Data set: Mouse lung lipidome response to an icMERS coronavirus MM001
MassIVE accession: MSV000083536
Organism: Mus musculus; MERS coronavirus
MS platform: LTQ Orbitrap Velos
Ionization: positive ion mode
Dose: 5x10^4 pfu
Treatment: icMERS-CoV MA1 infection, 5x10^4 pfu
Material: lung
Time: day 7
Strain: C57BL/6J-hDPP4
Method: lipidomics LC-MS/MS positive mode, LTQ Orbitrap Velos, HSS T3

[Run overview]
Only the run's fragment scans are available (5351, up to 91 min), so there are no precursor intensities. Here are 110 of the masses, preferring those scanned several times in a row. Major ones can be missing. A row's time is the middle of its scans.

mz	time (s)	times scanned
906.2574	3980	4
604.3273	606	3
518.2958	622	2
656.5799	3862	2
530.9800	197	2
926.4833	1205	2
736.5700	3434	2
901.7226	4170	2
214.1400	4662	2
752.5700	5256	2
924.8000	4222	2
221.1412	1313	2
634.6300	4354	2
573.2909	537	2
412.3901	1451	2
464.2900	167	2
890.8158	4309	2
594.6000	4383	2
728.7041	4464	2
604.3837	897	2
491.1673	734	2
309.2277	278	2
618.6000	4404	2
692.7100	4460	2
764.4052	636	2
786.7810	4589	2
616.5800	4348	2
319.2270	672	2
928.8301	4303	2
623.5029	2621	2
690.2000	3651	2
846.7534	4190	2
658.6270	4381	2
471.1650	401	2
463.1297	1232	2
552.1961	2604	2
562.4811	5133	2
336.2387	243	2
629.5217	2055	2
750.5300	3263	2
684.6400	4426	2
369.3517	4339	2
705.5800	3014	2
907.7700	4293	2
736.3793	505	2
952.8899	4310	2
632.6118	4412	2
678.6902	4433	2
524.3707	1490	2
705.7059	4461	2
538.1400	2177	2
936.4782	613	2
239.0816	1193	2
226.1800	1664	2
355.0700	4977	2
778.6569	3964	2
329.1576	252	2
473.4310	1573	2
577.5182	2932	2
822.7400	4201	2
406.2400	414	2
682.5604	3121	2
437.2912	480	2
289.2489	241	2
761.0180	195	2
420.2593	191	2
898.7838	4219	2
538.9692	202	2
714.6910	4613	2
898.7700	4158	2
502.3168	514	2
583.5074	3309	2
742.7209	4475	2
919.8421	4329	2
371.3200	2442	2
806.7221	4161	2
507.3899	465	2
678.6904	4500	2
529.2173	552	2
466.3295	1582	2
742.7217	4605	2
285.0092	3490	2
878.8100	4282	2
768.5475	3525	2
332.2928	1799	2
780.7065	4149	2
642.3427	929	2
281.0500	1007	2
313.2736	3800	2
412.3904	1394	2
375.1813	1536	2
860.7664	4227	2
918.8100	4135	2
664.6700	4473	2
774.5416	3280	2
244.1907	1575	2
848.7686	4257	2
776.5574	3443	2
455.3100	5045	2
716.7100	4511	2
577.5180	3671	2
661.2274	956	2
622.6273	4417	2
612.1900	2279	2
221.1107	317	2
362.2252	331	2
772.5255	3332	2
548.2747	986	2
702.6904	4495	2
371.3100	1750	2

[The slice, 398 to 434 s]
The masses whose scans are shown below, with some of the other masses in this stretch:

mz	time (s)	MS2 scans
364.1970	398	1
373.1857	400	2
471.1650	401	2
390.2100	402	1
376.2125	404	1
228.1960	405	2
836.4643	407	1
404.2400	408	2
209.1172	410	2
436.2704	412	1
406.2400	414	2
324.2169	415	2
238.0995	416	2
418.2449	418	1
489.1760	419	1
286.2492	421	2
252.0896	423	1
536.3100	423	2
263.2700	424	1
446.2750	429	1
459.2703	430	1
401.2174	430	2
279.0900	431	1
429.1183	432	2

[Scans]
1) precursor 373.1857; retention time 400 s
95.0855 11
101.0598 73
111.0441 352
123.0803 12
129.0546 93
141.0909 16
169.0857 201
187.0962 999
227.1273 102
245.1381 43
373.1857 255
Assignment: The ion is C18H29O8+. Confidence 0.96.
Assigned peaks:
373.1857 = C18H29O8+ precursor
245.1381 = C12H21O5+
227.1273 = C12H19O4+
187.0962 = C9H15O4+
169.0857 = C9H13O3+
129.0546 = C6H9O3+
111.0441 = C6H7O2+
101.0598 = C5H9O2+

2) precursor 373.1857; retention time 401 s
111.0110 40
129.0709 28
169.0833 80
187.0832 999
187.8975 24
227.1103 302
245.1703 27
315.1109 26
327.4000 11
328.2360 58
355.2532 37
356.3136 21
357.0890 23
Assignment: The ion is C18H29O8+. This scan alone may not settle the call. Some main peaks are unassigned, so the spectrum may be mixed.

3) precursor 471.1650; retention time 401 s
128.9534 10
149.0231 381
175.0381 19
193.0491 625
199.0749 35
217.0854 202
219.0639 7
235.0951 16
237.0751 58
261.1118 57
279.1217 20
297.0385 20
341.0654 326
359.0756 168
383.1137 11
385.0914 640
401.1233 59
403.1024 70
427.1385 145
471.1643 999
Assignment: C25H27O9+; most likely C25H26O9 as [M+H]+. No structure assigned. Confidence 0.82.
Assigned peaks:
471.1643 = C25H27O9+ precursor
427.1385 = C23H23O8+ (loss of C2H4O)
403.1024 = C20H19O9+ (loss of C5H8)
401.1233 = C21H21O8+ (loss of C4H6O)
385.0914 = C20H17O8+ (loss of C5H10O)
359.0756 = C18H15O8+
341.0654 = C18H13O7+
261.1118 = C15H17O4+
237.0751 = C12H13O5+
217.0854 = C13H13O3+
199.0749 = C13H11O2+
193.0491 = C10H9O4+
149.0231 = C8H5O3+

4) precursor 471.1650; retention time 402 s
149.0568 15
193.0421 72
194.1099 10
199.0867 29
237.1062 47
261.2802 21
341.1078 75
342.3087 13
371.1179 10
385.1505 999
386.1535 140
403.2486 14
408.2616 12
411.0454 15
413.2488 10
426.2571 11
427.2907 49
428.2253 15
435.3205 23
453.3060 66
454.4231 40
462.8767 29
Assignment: Tentative composition C25H27O9+. This scan alone may not settle the call.

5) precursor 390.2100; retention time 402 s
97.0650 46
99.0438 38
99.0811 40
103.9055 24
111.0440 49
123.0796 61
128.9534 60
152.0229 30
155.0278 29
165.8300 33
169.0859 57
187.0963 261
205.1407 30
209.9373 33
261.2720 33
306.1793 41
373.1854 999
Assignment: C18H32NO8+; most likely C18H28O8 as [M+NH4]+. No structure assigned. Confidence 0.94.
Assigned peaks:
373.1854 = C18H29O8+ (loss of NH3)
187.0963 = C9H15O4+
169.0859 = C9H13O3+
123.0796 = C8H11O+
111.0440 = C6H7O2+
99.0811 = C6H11O+
97.0650 = C6H9O+
Candidates for C18H28O8 [M+NH4]+, with the chance of each:
O=C1CCCCC(=O)OCCCOC(=O)CCCCC(=O)OCCCO1 (in silico), p=0.09
CC1COC(=O)CCCCC(=O)OC(C)COC(=O)CCCCC(=O)O1 (in silico), p=0.05
CC1COC(=O)CCCCC(=O)OCC(C)OC(=O)CCCCC(=O)O1 (in silico), p=0.03
not listed, p=0.83

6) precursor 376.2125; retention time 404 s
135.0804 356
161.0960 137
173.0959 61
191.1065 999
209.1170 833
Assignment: Neutral formula C21H26O5 ([M+NH4]+); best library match Bisphenol A (2,3-dihydroxypropyl) glycidyl ether, SMILES CC(C)(c1ccc(OCC(O)CO)cc1)c1ccc(OCC2CO2)cc1.
Assigned peaks:
209.1170 = C12H17O3+ from *C(C)(C)c1ccc(OCC(O)CO)cc1
191.1065 = C12H15O2+ from *C(C)(C)c1ccc(OCC2CO2)cc1
173.0959 = C12H13O+
161.0960 = C11H13O+
135.0804 = C9H11O+

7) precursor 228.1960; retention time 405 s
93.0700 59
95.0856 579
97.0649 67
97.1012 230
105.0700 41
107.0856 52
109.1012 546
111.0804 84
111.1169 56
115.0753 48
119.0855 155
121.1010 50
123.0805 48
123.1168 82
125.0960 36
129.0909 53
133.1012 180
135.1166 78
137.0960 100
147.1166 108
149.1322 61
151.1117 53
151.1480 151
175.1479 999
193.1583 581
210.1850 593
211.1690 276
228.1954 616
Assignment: The ion is C13H26NO2+. Confidence 1.00. Class: Fatty Acyls.
Assigned peaks:
228.1954 = C13H26NO2+ precursor
211.1690 = C13H23O2+ (loss of NH3)
210.1850 = C13H24NO+ (loss of H2O)
193.1583 = C13H21O+ (loss of H2O + NH3)
175.1479 = C13H19+ (loss of 2 H2O + NH3)
151.1480 = C11H19+ (loss of C2H7NO2)
151.1117 = C10H15O+
149.1322 = C11H17+
147.1166 = C11H15+
135.1166 = C10H15+
133.1012 = C10H13+
129.0909 = C7H13O2+ (loss of C6H13N)
123.1168 = C9H15+
123.0805 = C8H11O+
121.1010 = C9H13+
119.0855 = C9H11+
115.0753 = C6H11O2+
111.1169 = C8H15+
111.0804 = C7H11O+
109.1012 = C8H13+
107.0856 = C8H11+
105.0700 = C8H9+
97.1012 = C7H13+
97.0649 = C6H9O+
95.0856 = C7H11+
93.0700 = C7H9+

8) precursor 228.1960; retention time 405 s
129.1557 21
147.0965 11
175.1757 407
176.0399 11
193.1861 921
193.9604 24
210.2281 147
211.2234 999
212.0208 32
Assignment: The ion is C13H26NO2+. This scan alone may not settle the call. Some main peaks are unassigned, so the spectrum may be mixed.

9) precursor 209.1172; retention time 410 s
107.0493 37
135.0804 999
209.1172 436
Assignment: The ion is C12H17O3+. Confidence 0.99.
Assigned peaks:
209.1172 = C12H17O3+ precursor
135.0804 = C9H11O+ (loss of C3H6O2)

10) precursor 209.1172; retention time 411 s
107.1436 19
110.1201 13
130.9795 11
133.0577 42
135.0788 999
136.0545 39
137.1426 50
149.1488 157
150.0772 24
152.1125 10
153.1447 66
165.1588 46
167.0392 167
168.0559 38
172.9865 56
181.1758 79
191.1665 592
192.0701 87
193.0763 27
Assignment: Tentative composition C12H17O3+. Some main peaks are unassigned, so the spectrum may be mixed.

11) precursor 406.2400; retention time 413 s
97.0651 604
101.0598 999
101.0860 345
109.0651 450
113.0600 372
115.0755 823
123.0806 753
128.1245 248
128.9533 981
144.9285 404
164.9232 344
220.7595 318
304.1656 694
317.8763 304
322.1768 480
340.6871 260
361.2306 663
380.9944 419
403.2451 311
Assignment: Fragments with one fitting formula: 113.0600 C6H9O2+, 109.0651 C7H9O+, 97.0651 C6H9O+.

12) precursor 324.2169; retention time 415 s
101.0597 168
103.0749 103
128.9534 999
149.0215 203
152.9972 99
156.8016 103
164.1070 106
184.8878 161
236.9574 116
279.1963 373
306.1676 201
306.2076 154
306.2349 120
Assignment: Tentative composition C18H30NO4+. This spectrum alone may not be enough to confirm it.

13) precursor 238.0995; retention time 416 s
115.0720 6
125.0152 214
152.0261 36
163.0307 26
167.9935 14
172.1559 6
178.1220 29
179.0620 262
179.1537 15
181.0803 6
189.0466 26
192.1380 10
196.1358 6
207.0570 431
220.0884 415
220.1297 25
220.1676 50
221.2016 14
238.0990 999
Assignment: C13H16ClNO, seen as [M+H]+; assigned to Ketamine, CNC1(c2ccccc2Cl)CCCCC1=O. Confidence 0.92. Class: Benzene and substituted derivatives.
Assigned peaks:
238.0990 = C13H17ClNO+ precursor
220.0884 = C13H15ClN+ (loss of H2O)
207.0570 = C12H12ClO+ (loss of CH5N)
189.0466 = C12H10Cl+
179.0620 = C11H12Cl+ (loss of C2H5NO)
178.1220 = C11H16NO+ (loss of C2HCl)
163.0307 = C10H8Cl+ (loss of C3H9NO)
152.0261 = C8H7ClN+ (loss of C5H10O)
125.0152 = C7H6Cl+ chlorobenzyl
Candidates for C13H16ClNO [M+H]+, with the chance of each:
Ketamine, CNC1(c2ccccc2Cl)CCCCC1=O, p=0.92
not listed, p=0.08

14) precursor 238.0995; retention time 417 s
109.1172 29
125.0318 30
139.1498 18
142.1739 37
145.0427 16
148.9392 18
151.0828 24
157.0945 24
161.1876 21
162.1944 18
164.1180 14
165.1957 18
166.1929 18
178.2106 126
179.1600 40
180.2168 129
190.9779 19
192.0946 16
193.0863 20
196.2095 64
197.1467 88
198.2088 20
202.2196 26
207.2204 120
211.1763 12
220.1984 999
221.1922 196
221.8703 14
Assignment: The ion is C13H17ClNO+. This scan alone may not settle the call. Some main peaks are unassigned, so the spectrum may be mixed.

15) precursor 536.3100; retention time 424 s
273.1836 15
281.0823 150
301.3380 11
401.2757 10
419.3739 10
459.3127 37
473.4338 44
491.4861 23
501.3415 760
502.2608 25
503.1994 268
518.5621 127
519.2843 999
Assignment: Likely siloxane background ion. This scan alone may not settle the call. Confidence 0.93.

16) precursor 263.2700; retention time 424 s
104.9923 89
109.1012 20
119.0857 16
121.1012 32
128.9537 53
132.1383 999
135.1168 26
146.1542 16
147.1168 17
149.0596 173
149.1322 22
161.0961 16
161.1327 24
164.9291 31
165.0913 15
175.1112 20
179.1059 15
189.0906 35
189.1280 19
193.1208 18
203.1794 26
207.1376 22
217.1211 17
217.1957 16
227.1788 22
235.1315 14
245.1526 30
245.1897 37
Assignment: Tentative composition C14H35N2O2+. Confidence 0.74.
Assigned peaks:
132.1383 = C7H18NO+

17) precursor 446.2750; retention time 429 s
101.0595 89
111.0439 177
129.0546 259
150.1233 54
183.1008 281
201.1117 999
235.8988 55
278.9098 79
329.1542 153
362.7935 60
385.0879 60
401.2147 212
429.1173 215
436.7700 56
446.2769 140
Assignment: C22H40NO8+; most likely C22H36O8 as [M+NH4]+. No structure assigned. Confidence 0.77.
Assigned peaks:
446.2769 = C22H40NO8+ precursor
401.2147 = C20H33O8+ (loss of C2H7N)
201.1117 = C10H17O4+
183.1008 = C10H15O3+
129.0546 = C6H9O3+
111.0439 = C6H7O2+
101.0595 = C5H9O2+
Candidates for C22H36O8 [M+NH4]+, with the chance of each:
CC1(C)COC(=O)CCCCC(=O)OCC(C)(C)COC(=O)CCCCC(=O)OC1, p=0.09
O=C1CCCCCCC(=O)OCCCCOC(=O)CCCCC(=O)OCCCCO1 (in silico), p=0.08
not listed, p=0.83

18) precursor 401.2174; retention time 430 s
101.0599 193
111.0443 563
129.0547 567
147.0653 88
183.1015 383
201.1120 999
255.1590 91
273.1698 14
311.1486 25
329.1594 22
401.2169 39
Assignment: The ion is C20H33O8+. Confidence 1.00. Class: Carboxylic acids and derivatives.
Assigned peaks:
401.2169 = C20H33O8+ precursor
255.1590 = C14H23O4+
201.1120 = C10H17O4+
183.1015 = C10H15O3+
147.0653 = C6H11O4+
129.0547 = C6H9O3+
111.0443 = C6H7O2+
101.0599 = C5H9O2+

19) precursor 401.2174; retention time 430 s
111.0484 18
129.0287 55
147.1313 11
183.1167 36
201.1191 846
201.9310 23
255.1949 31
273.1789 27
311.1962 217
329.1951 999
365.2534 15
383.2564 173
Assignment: The ion is C20H33O8+. This scan alone may not settle the call. Some main peaks are unassigned, so the spectrum may be mixed.

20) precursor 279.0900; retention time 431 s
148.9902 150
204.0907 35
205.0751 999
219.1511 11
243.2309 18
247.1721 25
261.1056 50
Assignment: Ranked ion formulas (unconfirmed): C14H16ClN2O2+, score 0.30.

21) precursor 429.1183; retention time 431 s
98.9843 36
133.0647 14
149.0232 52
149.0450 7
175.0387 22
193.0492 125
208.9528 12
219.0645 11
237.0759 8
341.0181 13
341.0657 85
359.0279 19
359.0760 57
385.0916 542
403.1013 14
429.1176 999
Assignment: C22H21O9+; most likely C22H20O9 as [M+H]+. No structure assigned. Confidence 0.82. Class: Carboxylic acids and derivatives.
Assigned peaks:
429.1176 = C22H21O9+ precursor
385.0916 = C20H17O8+ (loss of C2H4O)
359.0760 = C18H15O8+ (loss of C4H6O)
341.0657 = C18H13O7+ (loss of C4H8O2)
193.0492 = C10H9O4+
175.0387 = C10H7O3+
149.0232 = C8H5O3+
Candidates for C22H20O9 [M+H]+, with the chance of each:
O=C1OCCOCCOC(=O)c2cccc(c2)C(=O)OCCOC(=O)c2cccc1c2, p=0.27
O=C1OCCOCCOC(=O)c2ccc(cc2)C(=O)OCCOC(=O)c2ccc1cc2, p=0.27
not listed, p=0.46

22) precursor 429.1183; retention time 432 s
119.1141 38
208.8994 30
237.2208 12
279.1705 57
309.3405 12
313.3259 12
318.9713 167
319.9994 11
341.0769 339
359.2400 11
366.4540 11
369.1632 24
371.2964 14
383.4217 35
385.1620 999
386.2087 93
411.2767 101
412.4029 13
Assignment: The ion is C22H21O9+. This scan alone may not settle the call.

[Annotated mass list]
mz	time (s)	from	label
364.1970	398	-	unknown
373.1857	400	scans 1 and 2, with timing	probably [M+H]+ of the molecule that gives 390.2100 (C18H28O8)
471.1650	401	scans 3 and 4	probably C25H26O9 [M+H]+
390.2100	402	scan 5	probably C18H28O8 [M+NH4]+
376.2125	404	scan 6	putatively Bisphenol A (2,3-dihydroxypropyl) glycidyl ether, C21H26O5 [M+NH4]+, usually a lab contaminant
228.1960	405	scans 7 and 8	C13H26NO2+
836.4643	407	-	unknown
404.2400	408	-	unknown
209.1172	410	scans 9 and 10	C12H17O3+
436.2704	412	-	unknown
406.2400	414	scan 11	unknown
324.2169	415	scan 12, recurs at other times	tentatively C18H30NO4+ (perhaps background, or a peak's tail)
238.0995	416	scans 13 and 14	Ketamine, C13H16ClNO [M+H]+
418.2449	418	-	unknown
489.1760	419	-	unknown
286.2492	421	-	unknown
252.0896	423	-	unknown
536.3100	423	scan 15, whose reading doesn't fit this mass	unknown
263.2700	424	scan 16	tentatively C14H35N2O2+
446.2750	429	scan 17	probably C22H36O8 [M+NH4]+
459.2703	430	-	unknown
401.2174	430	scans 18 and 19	C20H33O8+
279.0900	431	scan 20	unknown
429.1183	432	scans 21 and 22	probably C22H20O9 [M+H]+

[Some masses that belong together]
- At 402 s, 2 masses probably come from one molecule, C18H28O8: 390.2100 [M+NH4]+ and 373.1857 [M+H]+.